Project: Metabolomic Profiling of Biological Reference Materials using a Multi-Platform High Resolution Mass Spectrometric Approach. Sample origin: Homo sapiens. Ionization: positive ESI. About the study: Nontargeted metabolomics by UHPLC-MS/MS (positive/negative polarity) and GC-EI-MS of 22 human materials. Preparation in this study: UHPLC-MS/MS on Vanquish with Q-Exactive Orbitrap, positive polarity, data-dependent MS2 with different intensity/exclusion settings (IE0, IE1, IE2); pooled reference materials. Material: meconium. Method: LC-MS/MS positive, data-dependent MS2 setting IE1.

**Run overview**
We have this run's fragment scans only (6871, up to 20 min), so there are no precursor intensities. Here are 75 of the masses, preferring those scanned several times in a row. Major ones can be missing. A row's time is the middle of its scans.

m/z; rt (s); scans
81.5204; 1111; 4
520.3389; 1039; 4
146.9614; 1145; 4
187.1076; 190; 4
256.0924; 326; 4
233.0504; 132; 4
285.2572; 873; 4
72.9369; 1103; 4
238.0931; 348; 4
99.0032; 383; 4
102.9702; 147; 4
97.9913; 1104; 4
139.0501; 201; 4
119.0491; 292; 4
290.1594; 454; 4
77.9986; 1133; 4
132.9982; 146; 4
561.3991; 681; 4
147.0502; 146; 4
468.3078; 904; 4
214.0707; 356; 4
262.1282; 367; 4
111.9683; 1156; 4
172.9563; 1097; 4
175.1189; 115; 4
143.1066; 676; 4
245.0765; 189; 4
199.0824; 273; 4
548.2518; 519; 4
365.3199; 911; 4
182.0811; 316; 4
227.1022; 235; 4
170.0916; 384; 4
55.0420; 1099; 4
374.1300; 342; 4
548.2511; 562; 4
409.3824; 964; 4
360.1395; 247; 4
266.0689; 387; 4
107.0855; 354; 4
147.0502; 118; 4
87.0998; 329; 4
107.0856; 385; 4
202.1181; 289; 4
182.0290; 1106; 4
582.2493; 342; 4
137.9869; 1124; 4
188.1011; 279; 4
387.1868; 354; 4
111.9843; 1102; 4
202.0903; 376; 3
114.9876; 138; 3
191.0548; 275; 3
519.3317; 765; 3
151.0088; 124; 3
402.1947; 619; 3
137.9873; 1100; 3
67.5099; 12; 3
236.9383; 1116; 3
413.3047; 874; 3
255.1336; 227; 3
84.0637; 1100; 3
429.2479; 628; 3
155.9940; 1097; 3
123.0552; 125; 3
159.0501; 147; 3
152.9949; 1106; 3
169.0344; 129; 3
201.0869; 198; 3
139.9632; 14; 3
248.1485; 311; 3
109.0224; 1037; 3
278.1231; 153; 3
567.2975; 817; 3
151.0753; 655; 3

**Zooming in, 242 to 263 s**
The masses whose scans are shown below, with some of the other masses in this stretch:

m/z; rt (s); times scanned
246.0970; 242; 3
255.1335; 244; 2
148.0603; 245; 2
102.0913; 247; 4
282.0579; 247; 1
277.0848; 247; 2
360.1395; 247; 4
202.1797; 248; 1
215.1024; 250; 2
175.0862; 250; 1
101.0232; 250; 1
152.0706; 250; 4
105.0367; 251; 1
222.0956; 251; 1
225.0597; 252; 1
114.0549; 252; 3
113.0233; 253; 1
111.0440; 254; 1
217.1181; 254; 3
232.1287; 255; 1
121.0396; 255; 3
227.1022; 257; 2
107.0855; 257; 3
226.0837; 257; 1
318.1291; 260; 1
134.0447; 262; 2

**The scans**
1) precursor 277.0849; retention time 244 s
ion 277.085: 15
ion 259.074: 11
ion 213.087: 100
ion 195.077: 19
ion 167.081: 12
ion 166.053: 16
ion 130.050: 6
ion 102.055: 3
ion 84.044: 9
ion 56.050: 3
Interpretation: Ion formula C10H17N2O5S+; adduct and structure open. Estimated probability 1.00.
Assigned peaks:
- 277.085 precursor
- 259.074 C10H15N2O4S+ loss of H2O
- 213.087 C9H13N2O4+ loss of CH4OS
- 195.077 C9H11N2O3+
- 167.081 C8H11N2O2+
- 166.053 C5H12NO3S+
- 130.050 C5H8NO3+
- 84.044 C4H6NO+

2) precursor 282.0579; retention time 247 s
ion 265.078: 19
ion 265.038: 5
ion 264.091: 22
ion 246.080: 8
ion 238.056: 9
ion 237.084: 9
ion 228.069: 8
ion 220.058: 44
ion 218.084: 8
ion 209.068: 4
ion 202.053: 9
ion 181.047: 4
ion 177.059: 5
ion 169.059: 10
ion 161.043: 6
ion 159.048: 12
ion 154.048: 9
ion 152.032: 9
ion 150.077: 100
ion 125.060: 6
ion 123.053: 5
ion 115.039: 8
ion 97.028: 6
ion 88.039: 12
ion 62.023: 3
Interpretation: Small ions: 125.060 C7H9O2+, 115.039 C5H7O3+, 97.028 C5H5O2+, 88.039 C3H6NO2+.

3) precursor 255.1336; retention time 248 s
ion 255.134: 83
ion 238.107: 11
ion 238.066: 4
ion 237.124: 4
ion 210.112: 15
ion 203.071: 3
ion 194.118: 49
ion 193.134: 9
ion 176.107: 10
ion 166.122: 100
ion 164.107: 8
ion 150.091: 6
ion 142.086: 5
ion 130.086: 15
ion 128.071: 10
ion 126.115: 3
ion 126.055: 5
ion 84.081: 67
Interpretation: Likely formula C12H18N2O4 ([M+H]+, ion C12H19N2O4+). Estimated probability 0.84. Likely class: Carboxylic acids and derivatives.
Assigned peaks:
- 255.134 precursor
- 238.107 C12H16NO4+ loss of NH3
- 210.112 C11H16NO3+ loss of CH3NO
- 194.118 C11H16NO2+ loss of CH3NO2
- 193.134 C11H17N2O+ loss of CH2O3
- 176.107 C11H14NO+ loss of CH5NO3
- 166.122 C10H16NO+ loss of C2H3NO3
- 164.107 C10H14NO+ loss of C2H5NO3
- 150.091 C9H12NO+
- 142.086 C7H12NO2+
- 130.086 C6H12NO2+
- 128.071 C6H10NO2+
- 126.055 C6H8NO2+
- 84.081 C5H10N+
Ranked candidates for C12H18N2O4 [M+H]+:
- Furosine, NC(CCCCNCC(=O)c1ccco1)C(=O)O, p=0.09
- Pyridosine, Cc1cc(=O)c(O)cn1CCCCC(N)C(=O)O, p=0.05
- none of these, p=0.86

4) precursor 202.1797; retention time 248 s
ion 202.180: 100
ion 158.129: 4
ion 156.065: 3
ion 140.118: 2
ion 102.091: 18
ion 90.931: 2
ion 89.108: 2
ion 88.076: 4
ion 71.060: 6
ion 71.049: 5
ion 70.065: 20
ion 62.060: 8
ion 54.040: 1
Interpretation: Ion formula C11H24NO2+; adduct and structure open. Estimated probability 0.99.
Assigned peaks:
- 202.180 precursor
- 102.091 C5H12NO+
- 88.076 C4H10NO+
- 71.049 C4H7O+
- 70.065 C4H8N+
- 62.060 C2H8NO+

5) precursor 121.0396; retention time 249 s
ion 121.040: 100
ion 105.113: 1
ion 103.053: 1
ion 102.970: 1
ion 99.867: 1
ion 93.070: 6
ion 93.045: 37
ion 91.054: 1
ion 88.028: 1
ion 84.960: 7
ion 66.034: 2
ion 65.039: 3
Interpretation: Ion formula C6H5N2O+; adduct and structure open. Estimated probability 1.00.
Assigned peaks:
- 121.040 precursor
- 93.045 C5H5N2+ loss of CO
- 66.034 C4H4N+ loss of C2HNO
- 65.039 C5H5+ loss of CN2O

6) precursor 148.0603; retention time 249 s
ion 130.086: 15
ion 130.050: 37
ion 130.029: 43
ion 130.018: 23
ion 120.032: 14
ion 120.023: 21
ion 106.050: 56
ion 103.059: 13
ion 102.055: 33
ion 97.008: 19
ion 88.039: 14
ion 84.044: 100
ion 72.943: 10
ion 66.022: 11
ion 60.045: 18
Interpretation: Likely formula C5H9NO4 ([M+H]+, ion C5H10NO4+). Estimated probability 0.87.
Assigned peaks:
- 130.050 C5H8NO3+ loss of H2O
- 106.050 C3H8NO3+ loss of C2H2O
- 102.055 C4H8NO2+ loss of CH2O2
- 88.039 C3H6NO2+ loss of C2H4O2
- 84.044 C4H6NO+ loss of CH2O2 + H2O
- 60.045 C2H6NO+ loss of C3H4O3
Ranked candidates for C5H9NO4 [M+H]+:
- glutamic acid, NC(CCC(=O)O)C(=O)O, p=0.39
- N-acetylserine, CC(=O)NC(CO)C(=O)O, p=0.10
- none of these, p=0.51

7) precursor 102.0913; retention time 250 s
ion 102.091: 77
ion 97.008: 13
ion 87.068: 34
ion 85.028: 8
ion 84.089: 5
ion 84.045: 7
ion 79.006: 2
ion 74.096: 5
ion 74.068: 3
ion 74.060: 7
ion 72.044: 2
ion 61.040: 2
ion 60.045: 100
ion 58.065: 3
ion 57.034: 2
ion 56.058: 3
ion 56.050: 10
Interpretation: Ion formula C5H12NO+; adduct and structure open. Estimated probability 1.00.
Assigned peaks:
- 102.091 precursor
- 74.096 C4H12N+ loss of CO
- 74.060 C3H8NO+ loss of C2H4
- 60.045 C2H6NO+ loss of C3H6
- 56.050 C3H6N+ loss of C2H6O

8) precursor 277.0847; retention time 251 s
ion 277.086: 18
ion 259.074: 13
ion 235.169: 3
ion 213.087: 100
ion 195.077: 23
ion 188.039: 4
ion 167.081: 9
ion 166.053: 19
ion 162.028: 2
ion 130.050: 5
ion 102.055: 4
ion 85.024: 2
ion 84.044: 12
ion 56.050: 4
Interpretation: Ion formula C10H17N2O5S+; adduct and structure open. Estimated probability 1.00.
Assigned peaks:
- 277.086 precursor
- 259.074 C10H15N2O4S+ loss of H2O
- 213.087 C9H13N2O4+ loss of CH4OS
- 195.077 C9H11N2O3+
- 167.081 C8H11N2O2+
- 166.053 C5H12NO3S+
- 130.050 C5H8NO3+
- 84.044 C4H6NO+

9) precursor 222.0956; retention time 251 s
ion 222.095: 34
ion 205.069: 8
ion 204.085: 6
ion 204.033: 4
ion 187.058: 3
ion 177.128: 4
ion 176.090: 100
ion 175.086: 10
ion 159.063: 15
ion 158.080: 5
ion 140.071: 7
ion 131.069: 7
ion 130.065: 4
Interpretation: Ion formula C11H13N2O3+; adduct and structure open. The selected precursor is its M+1 isotope peak.

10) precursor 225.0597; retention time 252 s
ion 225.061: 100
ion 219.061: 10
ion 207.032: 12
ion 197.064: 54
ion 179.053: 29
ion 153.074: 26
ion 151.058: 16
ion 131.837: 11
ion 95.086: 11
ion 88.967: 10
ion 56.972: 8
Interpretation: Losses from the precursor: CH2O2 to 179.053, C2H2O3 to 151.058. Small ions: 95.086 C7H11+.

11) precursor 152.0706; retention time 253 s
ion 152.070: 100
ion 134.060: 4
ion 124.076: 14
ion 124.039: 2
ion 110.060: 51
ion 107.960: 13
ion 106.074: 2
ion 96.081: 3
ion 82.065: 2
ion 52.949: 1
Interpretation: Ion formula C8H10NO2+; adduct and structure open. Estimated probability 1.00.
Assigned peaks:
- 152.070 precursor
- 134.060 C8H8NO+ loss of H2O
- 124.076 C7H10NO+ loss of CO
- 110.060 C6H8NO+ loss of C2H2O
- 96.081 C6H10N+ loss of C2O2
- 82.065 C5H8N+ loss of C3H2O2

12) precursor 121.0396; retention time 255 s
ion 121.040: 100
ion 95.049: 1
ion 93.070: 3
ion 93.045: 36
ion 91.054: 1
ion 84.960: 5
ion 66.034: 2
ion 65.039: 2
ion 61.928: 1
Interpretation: Ion formula C6H5N2O+; adduct and structure open. Estimated probability 1.00.
Assigned peaks:
- 121.040 precursor
- 93.045 C5H5N2+ loss of CO
- 66.034 C4H4N+ loss of C2HNO
- 65.039 C5H5+ loss of CN2O

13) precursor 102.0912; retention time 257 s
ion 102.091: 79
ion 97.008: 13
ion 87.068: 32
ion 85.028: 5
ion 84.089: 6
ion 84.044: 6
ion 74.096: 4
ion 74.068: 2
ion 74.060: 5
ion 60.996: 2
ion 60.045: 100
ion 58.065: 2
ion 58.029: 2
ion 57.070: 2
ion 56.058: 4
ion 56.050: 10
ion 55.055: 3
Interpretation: Ion formula C5H12NO+; adduct and structure open. Estimated probability 1.00.
Assigned peaks:
- 102.091 precursor
- 74.060 C3H8NO+ loss of C2H4
- 60.045 C2H6NO+ loss of C3H6
- 56.050 C3H6N+ loss of C2H6O

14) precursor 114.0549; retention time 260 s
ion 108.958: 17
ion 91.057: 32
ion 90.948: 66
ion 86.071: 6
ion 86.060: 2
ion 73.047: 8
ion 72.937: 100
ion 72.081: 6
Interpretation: Best ion formula, uncertain: C5H8NO2+. May be an in-source fragment. Much of the strong signal is not assigned to this ion.

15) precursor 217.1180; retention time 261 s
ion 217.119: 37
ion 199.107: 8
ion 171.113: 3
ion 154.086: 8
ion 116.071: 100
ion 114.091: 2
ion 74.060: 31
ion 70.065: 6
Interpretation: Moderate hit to H-thr-pro-oh, CC(O)C(N)C(=O)N1CCCC1C(=O)O; C9H16N2O4 as [M+H]+. The formula is firmer than the structure.
Assigned peaks:
- 217.119 precursor
- 199.107 C9H15N2O3+ loss of H2O
- 171.113 C8H15N2O2+ loss of CH2O2
- 154.086 C8H12NO2+ loss of CH5NO2
- 116.071 C5H10NO2+
- 114.091 C6H12NO+
- 74.060 C3H8NO+
- 70.065 C4H8N+

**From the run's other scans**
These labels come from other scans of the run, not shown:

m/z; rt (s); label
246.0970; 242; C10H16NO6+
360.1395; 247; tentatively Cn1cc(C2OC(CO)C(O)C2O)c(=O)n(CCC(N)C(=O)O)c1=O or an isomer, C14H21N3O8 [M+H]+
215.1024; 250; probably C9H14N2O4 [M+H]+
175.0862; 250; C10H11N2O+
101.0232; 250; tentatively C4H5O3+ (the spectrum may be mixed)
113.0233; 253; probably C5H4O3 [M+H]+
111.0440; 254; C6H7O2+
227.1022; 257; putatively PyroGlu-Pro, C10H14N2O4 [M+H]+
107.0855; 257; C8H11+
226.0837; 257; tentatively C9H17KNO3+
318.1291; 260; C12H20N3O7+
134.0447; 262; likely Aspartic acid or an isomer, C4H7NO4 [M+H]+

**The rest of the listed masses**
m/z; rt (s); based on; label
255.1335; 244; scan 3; probably C12H18N2O4 [M+H]+
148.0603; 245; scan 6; probably C5H9NO4 [M+H]+
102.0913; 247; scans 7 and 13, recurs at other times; C5H12NO+ (perhaps background, or a peak's tail)
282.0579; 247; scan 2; unlabelled
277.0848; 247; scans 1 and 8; C10H17N2O5S+
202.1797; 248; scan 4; C11H24NO2+
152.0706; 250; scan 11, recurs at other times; C8H10NO2+ (perhaps background, or a peak's tail)
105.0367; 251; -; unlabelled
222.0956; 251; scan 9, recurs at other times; perhaps an isotope peak of C11H13N2O3+ (perhaps background, or a peak's tail)
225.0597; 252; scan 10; unlabelled
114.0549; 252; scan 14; tentatively C5H8NO2+ (the spectrum may be mixed)
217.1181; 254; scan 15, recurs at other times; tentatively H-thr-pro-oh or an isomer, C9H16N2O4 [M+H]+ (perhaps background, or a peak's tail)
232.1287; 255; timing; probably [M+NH4]+ of the molecule that gives 215.1024 (C9H14N2O4)
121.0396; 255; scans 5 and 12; C6H5N2O+

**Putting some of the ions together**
- At 250 s, 2 masses probably come from one molecule, C9H14N2O4: 215.1024 [M+H]+ and 232.1287 [M+NH4]+.